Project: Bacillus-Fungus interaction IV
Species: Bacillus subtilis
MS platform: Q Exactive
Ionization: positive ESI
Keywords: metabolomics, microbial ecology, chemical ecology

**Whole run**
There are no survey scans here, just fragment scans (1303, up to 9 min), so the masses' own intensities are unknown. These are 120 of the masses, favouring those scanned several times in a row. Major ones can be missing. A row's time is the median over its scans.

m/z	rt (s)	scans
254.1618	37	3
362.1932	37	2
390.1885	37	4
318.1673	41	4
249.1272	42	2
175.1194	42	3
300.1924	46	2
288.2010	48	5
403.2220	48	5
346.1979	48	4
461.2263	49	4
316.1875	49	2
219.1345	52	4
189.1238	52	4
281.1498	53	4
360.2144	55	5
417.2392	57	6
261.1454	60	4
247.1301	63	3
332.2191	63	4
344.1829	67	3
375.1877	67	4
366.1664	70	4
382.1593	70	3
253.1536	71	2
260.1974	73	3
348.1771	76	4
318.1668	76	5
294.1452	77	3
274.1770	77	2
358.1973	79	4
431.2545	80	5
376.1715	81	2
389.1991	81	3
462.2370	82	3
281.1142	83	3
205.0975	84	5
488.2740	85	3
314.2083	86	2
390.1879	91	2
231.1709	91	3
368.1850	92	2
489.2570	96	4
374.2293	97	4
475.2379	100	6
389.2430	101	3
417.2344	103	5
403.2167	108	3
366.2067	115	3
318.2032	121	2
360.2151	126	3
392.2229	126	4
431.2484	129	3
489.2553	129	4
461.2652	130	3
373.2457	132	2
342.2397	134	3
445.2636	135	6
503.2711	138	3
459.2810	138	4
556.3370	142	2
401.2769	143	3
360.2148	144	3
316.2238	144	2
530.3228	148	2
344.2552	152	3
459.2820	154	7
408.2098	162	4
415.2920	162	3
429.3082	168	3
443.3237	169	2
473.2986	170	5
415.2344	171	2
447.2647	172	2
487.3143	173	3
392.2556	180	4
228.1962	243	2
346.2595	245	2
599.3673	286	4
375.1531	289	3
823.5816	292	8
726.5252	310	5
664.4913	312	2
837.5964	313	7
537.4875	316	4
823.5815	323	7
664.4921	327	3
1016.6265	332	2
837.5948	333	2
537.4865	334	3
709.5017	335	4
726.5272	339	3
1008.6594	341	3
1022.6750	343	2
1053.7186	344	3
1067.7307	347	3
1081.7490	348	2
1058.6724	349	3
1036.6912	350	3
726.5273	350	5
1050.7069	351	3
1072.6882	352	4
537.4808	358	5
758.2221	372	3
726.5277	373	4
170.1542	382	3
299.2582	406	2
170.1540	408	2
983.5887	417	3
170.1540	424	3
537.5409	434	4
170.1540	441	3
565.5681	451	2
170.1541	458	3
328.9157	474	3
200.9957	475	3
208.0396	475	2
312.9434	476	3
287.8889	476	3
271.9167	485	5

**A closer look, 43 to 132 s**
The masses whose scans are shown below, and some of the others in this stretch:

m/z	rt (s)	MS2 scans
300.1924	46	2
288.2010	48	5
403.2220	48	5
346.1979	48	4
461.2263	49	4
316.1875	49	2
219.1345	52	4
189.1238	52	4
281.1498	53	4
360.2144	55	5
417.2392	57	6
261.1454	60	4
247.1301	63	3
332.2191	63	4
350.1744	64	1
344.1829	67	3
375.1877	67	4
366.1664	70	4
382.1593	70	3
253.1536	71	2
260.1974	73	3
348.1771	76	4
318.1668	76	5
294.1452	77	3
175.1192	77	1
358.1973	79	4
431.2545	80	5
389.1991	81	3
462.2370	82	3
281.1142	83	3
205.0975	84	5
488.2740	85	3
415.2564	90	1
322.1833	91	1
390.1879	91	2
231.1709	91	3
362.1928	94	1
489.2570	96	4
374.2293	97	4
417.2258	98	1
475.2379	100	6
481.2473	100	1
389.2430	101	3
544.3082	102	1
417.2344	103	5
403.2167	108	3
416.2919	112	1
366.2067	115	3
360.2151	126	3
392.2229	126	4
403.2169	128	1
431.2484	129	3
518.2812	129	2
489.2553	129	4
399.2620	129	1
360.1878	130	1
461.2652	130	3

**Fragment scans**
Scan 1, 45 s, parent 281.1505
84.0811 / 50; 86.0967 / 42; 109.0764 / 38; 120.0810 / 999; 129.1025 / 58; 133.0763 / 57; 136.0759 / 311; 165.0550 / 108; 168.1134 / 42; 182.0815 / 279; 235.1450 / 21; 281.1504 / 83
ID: Ion C14H21N2O4+, likely [M+H]+ of C14H20N2O4; structure open. Confidence 0.94. Likely class: Carboxylic acids and derivatives.
Ranked candidates for C14H20N2O4 [M+H]+:
Val-Tyr, CC(C)C(N)C(=O)NC(Cc1ccc(O)cc1)C(=O)O, p=13%
2-(5-aminopentanoylamino)-3-(4-hydroxyphenyl)propanoic acid, NCCCCC(=O)NC(Cc1ccc(O)cc1)C(=O)O, p=9%
Tyrosyl-Valine, CC(C)C(NC(=O)C(N)Cc1ccc(O)cc1)C(=O)O, p=6%
not listed, p=72%
Annotated peaks:
281.1504 precursor
182.0815 C9H12NO3+ (C5H9NO lost)
165.0550 C9H9O3+
136.0759 C8H10NO+
133.0763 C8H9N2+
129.1025 C6H13N2O+
120.0810 C8H10N+
86.0967 C5H12N+
84.0811 C5H10N+

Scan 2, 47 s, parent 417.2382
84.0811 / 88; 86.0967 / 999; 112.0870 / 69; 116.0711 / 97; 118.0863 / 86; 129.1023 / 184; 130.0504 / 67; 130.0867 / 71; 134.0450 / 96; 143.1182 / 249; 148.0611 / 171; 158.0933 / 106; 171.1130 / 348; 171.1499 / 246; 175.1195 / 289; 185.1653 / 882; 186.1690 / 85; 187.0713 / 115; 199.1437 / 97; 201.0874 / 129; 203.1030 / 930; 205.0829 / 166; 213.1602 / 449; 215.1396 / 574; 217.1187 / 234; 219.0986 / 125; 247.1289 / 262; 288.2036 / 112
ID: Candidate ion formulas, none certain: C23H33N2O5+, score 0.30. Low-mass fragments fit 171.1499 C9H19N2O+, 143.1182 C7H15N2O+, 130.0867 C6H12NO2+, 130.0504 C5H8NO3+, 118.0863 C5H12NO2+, 116.0711 C5H10NO2+, 112.0870 C5H10N3+, 86.0967 C5H12N+, 84.0811 C5H10N+.

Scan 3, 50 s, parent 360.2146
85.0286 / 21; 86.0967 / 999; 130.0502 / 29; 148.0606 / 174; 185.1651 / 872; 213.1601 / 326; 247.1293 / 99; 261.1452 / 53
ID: Ion C16H30N3O6+, likely [M+H]+ of C16H29N3O6; structure open. Confidence 1.00.
Ranked candidates for C16H29N3O6 [M+H]+:
Leu-Val-Glu, CC(C)CC(N)C(=O)NC(C(=O)NC(CCC(=O)O)C(=O)O)C(C)C, p=18%
Ile-Val-Glu, CCC(C)C(N)C(=O)NC(C(=O)NC(CCC(=O)O)C(=O)O)C(C)C, p=9%
Val-Leu-Glu, CC(C)CC(NC(=O)C(N)C(C)C)C(=O)NC(CCC(=O)O)C(=O)O, p=4%
not listed, p=69%
Annotated peaks:
261.1452 C11H21N2O5+ (C5H9NO lost)
247.1293 C10H19N2O5+
213.1601 C11H21N2O2+
185.1651 C10H21N2O+
148.0606 C5H10NO4+
86.0967 C5H12N+

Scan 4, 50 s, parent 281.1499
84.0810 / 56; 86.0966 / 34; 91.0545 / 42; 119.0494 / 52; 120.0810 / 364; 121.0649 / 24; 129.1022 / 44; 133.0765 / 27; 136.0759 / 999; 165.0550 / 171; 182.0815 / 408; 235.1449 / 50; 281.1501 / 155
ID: Ion C14H21N2O4+, likely [M+H]+ of C14H20N2O4; structure open. Confidence 0.99. Likely class: Carboxylic acids and derivatives.
Ranked candidates for C14H20N2O4 [M+H]+:
Val-Tyr, CC(C)C(N)C(=O)NC(Cc1ccc(O)cc1)C(=O)O, p=13%
2-(5-aminopentanoylamino)-3-(4-hydroxyphenyl)propanoic acid, NCCCCC(=O)NC(Cc1ccc(O)cc1)C(=O)O, p=9%
Tyrosyl-Valine, CC(C)C(NC(=O)C(N)Cc1ccc(O)cc1)C(=O)O, p=6%
not listed, p=72%
Annotated peaks:
281.1501 precursor
235.1449 C13H19N2O2+ (CH2O2 lost)
182.0815 C9H12NO3+ (C5H9NO lost)
165.0550 C9H9O3+
136.0759 C8H10NO+
129.1022 C6H13N2O+
120.0810 C8H10N+
119.0494 C8H7O+
91.0545 C7H7+
84.0810 C5H10N+

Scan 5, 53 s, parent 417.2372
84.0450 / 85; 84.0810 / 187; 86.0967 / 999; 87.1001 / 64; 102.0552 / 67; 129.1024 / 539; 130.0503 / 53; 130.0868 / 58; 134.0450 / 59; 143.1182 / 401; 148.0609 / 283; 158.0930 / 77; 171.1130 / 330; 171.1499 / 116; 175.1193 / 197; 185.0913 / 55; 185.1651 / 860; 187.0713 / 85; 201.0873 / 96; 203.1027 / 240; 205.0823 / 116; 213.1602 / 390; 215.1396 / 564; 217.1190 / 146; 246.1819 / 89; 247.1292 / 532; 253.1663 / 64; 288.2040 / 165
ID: Low-mass fragments fit 171.1499 C9H19N2O+, 130.0868 C6H12NO2+, 130.0503 C5H8NO3+, 102.0552 C4H8NO2+, 86.0967 C5H12N+, 84.0810 C5H10N+, 84.0450 C4H6NO+.

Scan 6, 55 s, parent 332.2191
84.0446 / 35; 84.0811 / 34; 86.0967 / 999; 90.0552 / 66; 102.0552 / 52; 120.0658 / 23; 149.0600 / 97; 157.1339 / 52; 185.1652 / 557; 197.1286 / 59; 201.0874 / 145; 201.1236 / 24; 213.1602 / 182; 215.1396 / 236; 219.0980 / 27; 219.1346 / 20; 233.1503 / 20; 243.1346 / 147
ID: Tentatively Leu-Val-Thr, CC(C)CC(N)C(=O)NC(C(=O)NC(C(=O)O)C(C)O)C(C)C or a related isomer (C15H29N3O5, [M+H]+). Confidence 0.50. Likely class: Polypeptides.
Ranked candidates for C15H29N3O5 [M+H]+:
Leu-Val-Thr, CC(C)CC(N)C(=O)NC(C(=O)NC(C(=O)O)C(C)O)C(C)C, p=9%
Val-Leu-Thr, CC(C)CC(NC(=O)C(N)C(C)C)C(=O)NC(C(=O)O)C(C)O, p=5%
Ile-Val-Thr, CCC(C)C(N)C(=O)NC(C(=O)NC(C(=O)O)C(C)O)C(C)C, p=4%
not listed, p=82%
Annotated peaks:
243.1346 C11H19N2O4+ (C4H11NO lost)
215.1396 C10H19N2O3+
213.1602 C11H21N2O2+
201.0874 C8H13N2O4+
197.1286 C10H17N2O2+
185.1652 C10H21N2O+
157.1339 C8H17N2O+
149.0600 C9H9O2+
102.0552 C4H8NO2+
90.0552 C3H8NO2+
86.0967 C5H12N+

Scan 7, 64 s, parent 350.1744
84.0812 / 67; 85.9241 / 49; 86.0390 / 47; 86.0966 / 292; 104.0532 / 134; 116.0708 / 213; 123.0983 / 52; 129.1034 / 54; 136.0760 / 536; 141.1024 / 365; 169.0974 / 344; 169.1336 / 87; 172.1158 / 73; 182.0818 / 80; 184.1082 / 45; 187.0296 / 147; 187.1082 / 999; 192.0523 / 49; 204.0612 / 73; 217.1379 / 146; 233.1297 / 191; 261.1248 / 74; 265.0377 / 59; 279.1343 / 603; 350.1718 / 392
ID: Tentatively Ala-Pro-Tyr, CC(N)C(=O)N1CCCC1C(=O)NC(Cc1ccc(O)cc1)C(=O)O or a related isomer (C17H23N3O5, [M+H]+). Confidence 0.53.
Annotated peaks:
350.1718 precursor
279.1343 C14H19N2O4+ (C3H5NO lost)
261.1248 C14H17N2O3+ (C3H7NO2 lost)
233.1297 C13H17N2O2+
204.0612 C6H10N3O5+
187.1082 C8H15N2O3+
184.1082 C8H14N3O2+
182.0818 C9H12NO3+
169.1336 C9H17N2O+
169.0974 C8H13N2O2+
141.1024 C7H13N2O+
136.0760 C8H10NO+
129.1034 C6H13N2O+
116.0708 C5H10NO2+
86.0966 C5H12N+
84.0812 C5H10N+

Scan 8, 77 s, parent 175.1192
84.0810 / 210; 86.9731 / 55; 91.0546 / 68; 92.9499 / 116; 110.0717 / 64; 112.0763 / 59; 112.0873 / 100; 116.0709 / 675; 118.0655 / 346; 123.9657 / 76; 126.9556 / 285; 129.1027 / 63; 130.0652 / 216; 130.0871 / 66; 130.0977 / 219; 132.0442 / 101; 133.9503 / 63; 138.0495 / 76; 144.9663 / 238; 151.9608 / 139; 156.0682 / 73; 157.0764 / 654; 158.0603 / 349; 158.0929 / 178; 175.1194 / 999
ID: Ion C6H15N4O2+, likely [M+H]+ of C6H14N4O2; structure open.

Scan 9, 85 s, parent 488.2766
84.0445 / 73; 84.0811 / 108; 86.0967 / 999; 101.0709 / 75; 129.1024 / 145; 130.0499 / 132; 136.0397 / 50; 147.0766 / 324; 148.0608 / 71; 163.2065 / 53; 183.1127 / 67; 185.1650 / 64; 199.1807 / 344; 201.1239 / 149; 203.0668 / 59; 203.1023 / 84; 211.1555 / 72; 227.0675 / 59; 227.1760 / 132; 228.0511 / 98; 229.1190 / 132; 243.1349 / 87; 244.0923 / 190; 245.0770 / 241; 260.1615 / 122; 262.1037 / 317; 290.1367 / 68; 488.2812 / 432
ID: Candidate ion formulas, none certain: C26H38N3O6+, score 0.18. Low-mass fragments fit 147.0766 C5H11N2O3+, 130.0499 C5H8NO3+, 101.0709 C4H9N2O+, 86.0967 C5H12N+, 84.0811 C5H10N+, 84.0445 C4H6NO+.

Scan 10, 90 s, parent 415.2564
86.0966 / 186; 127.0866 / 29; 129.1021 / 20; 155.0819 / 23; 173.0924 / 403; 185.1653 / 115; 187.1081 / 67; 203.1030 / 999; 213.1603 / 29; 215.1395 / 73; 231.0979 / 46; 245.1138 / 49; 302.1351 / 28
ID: Best ion formula, uncertain: C19H35N4O6+. This ion alone may not settle the call. Confidence 0.87.
Annotated peaks:
245.1138 C10H17N2O5+
231.0979 C9H15N2O5+
215.1395 C10H19N2O3+
203.1030 C8H15N2O4+
187.1081 C8H15N2O3+
185.1653 C10H21N2O+
173.0924 C7H13N2O3+
86.0966 C5H12N+

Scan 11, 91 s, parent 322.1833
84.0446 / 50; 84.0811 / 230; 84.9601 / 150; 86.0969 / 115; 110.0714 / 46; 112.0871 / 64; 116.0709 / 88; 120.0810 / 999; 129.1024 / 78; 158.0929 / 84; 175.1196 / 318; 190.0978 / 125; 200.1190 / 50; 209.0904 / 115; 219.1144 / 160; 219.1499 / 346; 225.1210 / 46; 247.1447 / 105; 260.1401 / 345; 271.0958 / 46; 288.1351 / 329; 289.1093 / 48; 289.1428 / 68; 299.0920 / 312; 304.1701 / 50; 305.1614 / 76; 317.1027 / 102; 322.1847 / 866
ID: The ion is C12H29NNaO7+. This ion alone may not settle the call.

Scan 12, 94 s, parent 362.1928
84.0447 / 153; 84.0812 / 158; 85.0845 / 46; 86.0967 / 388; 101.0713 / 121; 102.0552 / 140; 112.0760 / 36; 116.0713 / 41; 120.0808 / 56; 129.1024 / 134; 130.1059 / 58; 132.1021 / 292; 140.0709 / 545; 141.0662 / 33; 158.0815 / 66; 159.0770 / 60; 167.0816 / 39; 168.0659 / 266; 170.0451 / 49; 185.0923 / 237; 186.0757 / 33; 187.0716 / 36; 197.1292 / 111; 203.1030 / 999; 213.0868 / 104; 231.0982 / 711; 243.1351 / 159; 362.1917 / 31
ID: Ion C15H28N3O7+, likely [M+H]+ of C15H27N3O7; structure open. Confidence 0.96. Likely class: Polypeptides.
Ranked candidates for C15H27N3O7 [M+H]+:
Thr-Glu-Leu, CC(C)CC(NC(=O)C(CCC(=O)O)NC(=O)C(N)C(C)O)C(=O)O, p=25%
Thr-Glu-Ile, CCC(C)C(NC(=O)C(CCC(=O)O)NC(=O)C(N)C(C)O)C(=O)O, p=9%
not listed, p=66%
Annotated peaks:
362.1917 precursor
243.1351 C11H19N2O4+
231.0982 C9H15N2O5+
213.0868 C9H13N2O4+
203.1030 C8H15N2O4+
197.1292 C10H17N2O2+
185.0923 C8H13N2O3+
170.0451 C7H8NO4+
168.0659 C8H10NO3+
159.0770 C6H11N2O3+
158.0815 C7H12NO3+
140.0709 C7H10NO2+
132.1021 C6H14NO2+
129.1024 C6H13N2O+
120.0808 C8H10N+
116.0713 C5H10NO2+
102.0552 C4H8NO2+
101.0713 C4H9N2O+
86.0967 C5H12N+
84.0812 C5H10N+
84.0447 C4H6NO+

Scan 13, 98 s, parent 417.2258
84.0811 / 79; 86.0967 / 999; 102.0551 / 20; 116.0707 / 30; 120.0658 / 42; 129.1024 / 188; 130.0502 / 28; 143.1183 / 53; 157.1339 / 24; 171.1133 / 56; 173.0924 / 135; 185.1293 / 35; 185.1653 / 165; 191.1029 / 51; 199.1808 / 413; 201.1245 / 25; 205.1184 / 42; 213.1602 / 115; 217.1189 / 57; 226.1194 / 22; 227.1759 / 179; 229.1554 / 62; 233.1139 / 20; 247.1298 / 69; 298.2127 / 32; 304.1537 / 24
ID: Low-mass fragments fit 173.0924 C7H13N2O3+, 143.1183 C7H15N2O+, 86.0967 C5H12N+, 84.0811 C5H10N+.

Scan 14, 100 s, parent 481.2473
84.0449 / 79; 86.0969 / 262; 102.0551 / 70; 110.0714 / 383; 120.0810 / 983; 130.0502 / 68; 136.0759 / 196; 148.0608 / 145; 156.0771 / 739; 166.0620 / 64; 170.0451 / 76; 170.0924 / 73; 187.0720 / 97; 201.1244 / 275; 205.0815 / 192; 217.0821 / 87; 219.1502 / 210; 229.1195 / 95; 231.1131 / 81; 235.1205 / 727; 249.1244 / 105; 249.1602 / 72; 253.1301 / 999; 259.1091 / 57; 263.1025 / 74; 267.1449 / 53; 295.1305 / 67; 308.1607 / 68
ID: Low-mass fragments fit 170.0924 C7H12N3O2+, 130.0502 C5H8NO3+, 120.0810 C8H10N+, 102.0551 C4H8NO2+, 86.0969 C5H12N+, 84.0449 C4H6NO+.

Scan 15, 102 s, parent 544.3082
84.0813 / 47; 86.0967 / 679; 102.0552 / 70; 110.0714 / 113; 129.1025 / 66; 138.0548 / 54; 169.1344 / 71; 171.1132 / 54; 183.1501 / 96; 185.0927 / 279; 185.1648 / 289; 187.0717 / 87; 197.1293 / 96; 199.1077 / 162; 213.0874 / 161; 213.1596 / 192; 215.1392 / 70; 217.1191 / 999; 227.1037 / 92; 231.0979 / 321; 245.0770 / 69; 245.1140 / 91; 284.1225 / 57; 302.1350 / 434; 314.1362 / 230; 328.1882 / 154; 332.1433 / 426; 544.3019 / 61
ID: Low-mass fragments fit 169.1344 C9H17N2O+, 102.0552 C4H8NO2+, 86.0967 C5H12N+.

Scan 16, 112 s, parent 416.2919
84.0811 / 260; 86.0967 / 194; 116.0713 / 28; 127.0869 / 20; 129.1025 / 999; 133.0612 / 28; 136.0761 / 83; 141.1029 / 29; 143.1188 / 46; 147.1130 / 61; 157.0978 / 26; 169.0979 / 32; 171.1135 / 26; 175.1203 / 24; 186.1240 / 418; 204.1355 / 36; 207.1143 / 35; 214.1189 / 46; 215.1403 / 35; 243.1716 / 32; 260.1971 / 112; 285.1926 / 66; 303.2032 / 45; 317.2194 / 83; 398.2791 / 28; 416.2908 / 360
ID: Candidate ion formulas, none certain: C24H38N3O3+, score 0.84. The first would be C24H37N3O3 as [M+H]+. Under C24H38N3O3+: fragment formulas: 260.1971 C12H26N3O3+, 214.1189 C9H16N3O3+, 186.1240 C8H16N3O2+, 147.1130 C6H15N2O2+, 143.1188 C7H15N2O+, 136.0761 C8H10NO+, 129.1025 C6H13N2O+, 86.0967 C5H12N+, 84.0811 C5H10N+.

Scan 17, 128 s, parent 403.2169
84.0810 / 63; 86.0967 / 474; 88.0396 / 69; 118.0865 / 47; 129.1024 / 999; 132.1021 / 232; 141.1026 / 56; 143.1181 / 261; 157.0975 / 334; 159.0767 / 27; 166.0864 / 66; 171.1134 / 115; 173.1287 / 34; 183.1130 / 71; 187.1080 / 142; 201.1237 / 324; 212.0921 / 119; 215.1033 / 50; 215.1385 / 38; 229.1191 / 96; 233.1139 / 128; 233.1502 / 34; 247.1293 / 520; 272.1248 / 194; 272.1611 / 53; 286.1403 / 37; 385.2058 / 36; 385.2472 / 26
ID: Ion C17H31N4O7+, likely [M+H]+ of C17H30N4O7; structure open. Confidence 0.98. Likely class: Polypeptides.
Annotated peaks:
272.1611 C12H22N3O4+
272.1248 C11H18N3O5+
247.1293 C10H19N2O5+
233.1139 C9H17N2O5+
229.1191 C10H17N2O4+
215.1033 C9H15N2O4+
212.0921 C10H14NO4+
201.1237 C9H17N2O3+
187.1080 C8H15N2O3+
183.1130 C9H15N2O2+
171.1134 C8H15N2O2+
166.0864 C9H12NO2+
157.0975 C7H13N2O2+
143.1181 C7H15N2O+
141.1026 C7H13N2O+
132.1021 C6H14NO2+
129.1024 C6H13N2O+
118.0865 C5H12NO2+
88.0396 C3H6NO2+
86.0967 C5H12N+
84.0810 C5H10N+

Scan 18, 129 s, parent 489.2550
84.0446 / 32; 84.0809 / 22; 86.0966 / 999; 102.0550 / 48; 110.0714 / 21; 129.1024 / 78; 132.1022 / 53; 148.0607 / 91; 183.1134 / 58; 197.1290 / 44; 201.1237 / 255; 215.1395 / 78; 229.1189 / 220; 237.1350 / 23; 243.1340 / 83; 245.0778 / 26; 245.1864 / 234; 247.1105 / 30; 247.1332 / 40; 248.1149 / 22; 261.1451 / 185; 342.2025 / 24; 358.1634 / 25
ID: The ion is C21H37N4O9+. Confidence 1.00. Likely class: Polypeptides.
Annotated peaks:
261.1451 C11H21N2O5+
247.1332 C15H19O3+
245.1864 C12H25N2O3+
243.1340 C11H19N2O4+
229.1189 C10H17N2O4+
215.1395 C10H19N2O3+
201.1237 C9H17N2O3+
197.1290 C10H17N2O2+
183.1134 C9H15N2O2+
148.0607 C5H10NO4+
132.1022 C6H14NO2+
129.1024 C6H13N2O+
102.0550 C4H8NO2+
86.0966 C5H12N+

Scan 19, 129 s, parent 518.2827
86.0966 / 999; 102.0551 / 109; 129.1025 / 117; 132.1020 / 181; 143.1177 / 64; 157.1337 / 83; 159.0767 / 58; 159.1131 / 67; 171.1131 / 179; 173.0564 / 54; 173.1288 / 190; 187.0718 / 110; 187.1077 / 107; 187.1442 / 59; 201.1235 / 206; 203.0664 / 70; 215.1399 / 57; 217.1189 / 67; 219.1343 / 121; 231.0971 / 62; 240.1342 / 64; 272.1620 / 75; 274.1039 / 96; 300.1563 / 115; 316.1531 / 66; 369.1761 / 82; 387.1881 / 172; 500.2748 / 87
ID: Ion C22H40N5O9+, likely [M+H]+ of C22H39N5O9; structure open. Confidence 0.97. Likely class: Polypeptides.
Ranked candidates for C22H39N5O9 [M+H]+:
CC(C)CC(N)C(=O)NCC(=O)NC(CCC(=O)O)C(=O)NC(CO)C(=O)NC(CC(C)C)C(=O)O, p=13%
not listed, p=87%
Annotated peaks:
500.2748 C22H38N5O8+ (H2O lost)
387.1881 C16H27N4O7+
369.1761 C16H25N4O6+
300.1563 C13H22N3O5+
274.1039 C10H16N3O6+
272.1620 C12H22N3O4+
240.1342 C11H18N3O3+
231.0971 C9H15N2O5+
219.1343 C9H19N2O4+
217.1189 C9H17N2O4+
215.1399 C10H19N2O3+
203.0664 C7H11N2O5+
201.1235 C9H17N2O3+
187.1442 C9H19N2O2+
187.1077 C8H15N2O3+
187.0718 C7H11N2O4+
173.1288 C8H17N2O2+
173.0564 C6H9N2O4+
171.1131 C8H15N2O2+
159.1131 C7H15N2O2+
159.0767 C6H11N2O3+
157.1337 C8H17N2O+
143.1177 C7H15N2O+
132.1020 C6H14NO2+
129.1025 C6H13N2O+
102.0551 C4H8NO2+
86.0966 C5H12N+

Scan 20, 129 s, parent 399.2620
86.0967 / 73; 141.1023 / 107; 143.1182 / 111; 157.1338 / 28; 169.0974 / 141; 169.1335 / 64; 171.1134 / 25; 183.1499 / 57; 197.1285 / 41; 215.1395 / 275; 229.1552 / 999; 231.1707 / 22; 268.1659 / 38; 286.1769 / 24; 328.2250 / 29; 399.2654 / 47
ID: Tentatively CCC(C)C(NC(=O)C1CCCN1C(=O)C(NC(=O)C(C)N)C(C)C)C(=O)O or a related isomer (C19H34N4O5, [M+H]+). Confidence 0.51.
Ranked candidates for C19H34N4O5 [M+H]+:
CCC(C)C(NC(=O)C1CCCN1C(=O)C(NC(=O)C(C)N)C(C)C)C(=O)O, p=17%
not listed, p=83%
Annotated peaks:
399.2654 precursor
229.1552 C11H21N2O3+
215.1395 C10H19N2O3+
197.1285 C10H17N2O2+
183.1499 C10H19N2O+
169.1335 C9H17N2O+
169.0974 C8H13N2O2+
143.1182 C7H15N2O+
141.1023 C7H13N2O+
86.0967 C5H12N+

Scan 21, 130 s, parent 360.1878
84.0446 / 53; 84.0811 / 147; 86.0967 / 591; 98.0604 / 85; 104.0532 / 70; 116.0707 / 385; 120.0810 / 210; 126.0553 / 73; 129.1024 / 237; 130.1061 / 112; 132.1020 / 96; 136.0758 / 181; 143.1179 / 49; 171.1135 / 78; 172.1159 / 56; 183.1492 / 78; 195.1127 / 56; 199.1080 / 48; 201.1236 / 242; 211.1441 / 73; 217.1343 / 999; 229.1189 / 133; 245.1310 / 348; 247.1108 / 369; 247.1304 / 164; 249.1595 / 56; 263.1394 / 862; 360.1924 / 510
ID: Low-mass fragments fit 126.0553 C6H8NO2+, 120.0810 C8H10N+, 116.0707 C5H10NO2+, 98.0604 C5H8NO+, 86.0967 C5H12N+, 84.0811 C5H10N+, 84.0446 C4H6NO+.

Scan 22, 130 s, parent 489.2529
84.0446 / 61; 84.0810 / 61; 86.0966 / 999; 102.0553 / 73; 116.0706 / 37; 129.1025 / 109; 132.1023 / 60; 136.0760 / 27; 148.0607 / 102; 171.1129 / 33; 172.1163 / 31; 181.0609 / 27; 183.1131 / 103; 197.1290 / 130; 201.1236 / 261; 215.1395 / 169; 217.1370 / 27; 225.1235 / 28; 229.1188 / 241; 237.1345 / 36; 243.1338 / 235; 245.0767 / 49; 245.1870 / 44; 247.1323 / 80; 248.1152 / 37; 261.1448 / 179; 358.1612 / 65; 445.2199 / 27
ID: Ion C21H37N4O9+, likely [M+H]+ of C21H36N4O9; structure open. Confidence 0.98.
Annotated peaks:
358.1612 C15H24N3O7+
261.1448 C11H21N2O5+
247.1323 C15H19O3+
245.1870 C12H25N2O3+
245.0767 C9H13N2O6+
243.1338 C11H19N2O4+
229.1188 C10H17N2O4+
215.1395 C10H19N2O3+
201.1236 C9H17N2O3+
197.1290 C10H17N2O2+
183.1131 C9H15N2O2+
148.0607 C5H10NO4+
132.1023 C6H14NO2+
129.1025 C6H13N2O+
102.0553 C4H8NO2+
86.0966 C5H12N+
84.0810 C5H10N+
84.0446 C4H6NO+

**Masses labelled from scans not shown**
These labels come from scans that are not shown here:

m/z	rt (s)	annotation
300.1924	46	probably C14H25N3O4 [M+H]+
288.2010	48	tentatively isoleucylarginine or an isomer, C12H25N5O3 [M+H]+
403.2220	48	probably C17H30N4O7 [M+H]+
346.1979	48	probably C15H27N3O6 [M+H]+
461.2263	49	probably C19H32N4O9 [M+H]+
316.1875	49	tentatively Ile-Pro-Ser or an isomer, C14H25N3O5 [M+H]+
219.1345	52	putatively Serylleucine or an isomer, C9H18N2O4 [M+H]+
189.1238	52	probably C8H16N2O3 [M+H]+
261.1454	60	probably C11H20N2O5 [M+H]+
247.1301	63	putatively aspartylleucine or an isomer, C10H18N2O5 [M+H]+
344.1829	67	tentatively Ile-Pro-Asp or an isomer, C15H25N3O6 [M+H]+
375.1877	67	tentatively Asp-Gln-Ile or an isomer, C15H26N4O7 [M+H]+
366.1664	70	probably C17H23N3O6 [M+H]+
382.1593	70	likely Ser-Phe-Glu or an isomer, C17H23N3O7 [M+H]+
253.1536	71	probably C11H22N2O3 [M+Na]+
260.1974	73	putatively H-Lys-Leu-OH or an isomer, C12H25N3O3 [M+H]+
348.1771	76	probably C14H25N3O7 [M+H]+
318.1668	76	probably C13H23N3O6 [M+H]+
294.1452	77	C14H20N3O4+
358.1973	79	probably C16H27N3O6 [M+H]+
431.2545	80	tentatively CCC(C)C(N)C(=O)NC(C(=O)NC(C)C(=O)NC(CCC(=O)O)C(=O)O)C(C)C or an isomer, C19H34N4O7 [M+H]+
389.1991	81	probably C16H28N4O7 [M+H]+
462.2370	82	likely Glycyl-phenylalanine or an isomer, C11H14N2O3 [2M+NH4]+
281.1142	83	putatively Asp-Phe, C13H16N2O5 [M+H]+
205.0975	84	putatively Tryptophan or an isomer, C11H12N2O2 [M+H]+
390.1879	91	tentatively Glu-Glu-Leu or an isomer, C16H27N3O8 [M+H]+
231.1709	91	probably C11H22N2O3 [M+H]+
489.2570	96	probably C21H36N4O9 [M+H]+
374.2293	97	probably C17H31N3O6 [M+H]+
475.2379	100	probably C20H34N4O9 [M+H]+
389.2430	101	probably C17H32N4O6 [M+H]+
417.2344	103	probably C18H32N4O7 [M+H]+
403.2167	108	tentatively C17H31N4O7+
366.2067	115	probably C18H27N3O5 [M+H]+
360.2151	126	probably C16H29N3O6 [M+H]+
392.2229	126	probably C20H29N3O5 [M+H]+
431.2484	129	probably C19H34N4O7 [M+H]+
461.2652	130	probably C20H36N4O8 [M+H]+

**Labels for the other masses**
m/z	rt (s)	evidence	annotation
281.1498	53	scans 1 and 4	probably C14H20N2O4 [M+H]+
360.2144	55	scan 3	probably C16H29N3O6 [M+H]+
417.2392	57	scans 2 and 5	not assigned
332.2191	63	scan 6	tentatively Leu-Val-Thr or an isomer, C15H29N3O5 [M+H]+
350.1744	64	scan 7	tentatively Ala-Pro-Tyr or an isomer, C17H23N3O5 [M+H]+
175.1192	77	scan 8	probably C6H14N4O2 [M+H]+
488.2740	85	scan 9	not assigned
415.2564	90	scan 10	tentatively C19H35N4O6+
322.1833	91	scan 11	probably C12H29NNaO7+
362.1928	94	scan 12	probably C15H27N3O7 [M+H]+
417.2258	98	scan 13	not assigned
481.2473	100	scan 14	not assigned
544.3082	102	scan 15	not assigned
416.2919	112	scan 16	not assigned
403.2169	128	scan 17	probably C17H30N4O7 [M+H]+
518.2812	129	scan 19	probably C22H39N5O9 [M+H]+
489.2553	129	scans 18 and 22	probably C21H36N4O9 [M+H]+
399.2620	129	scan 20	tentatively CCC(C)C(NC(=O)C1CCCN1C(=O)C(NC(=O)C(C)N)C(C)C)C(=O)O or an isomer, C19H34N4O5 [M+H]+
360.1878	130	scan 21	not assigned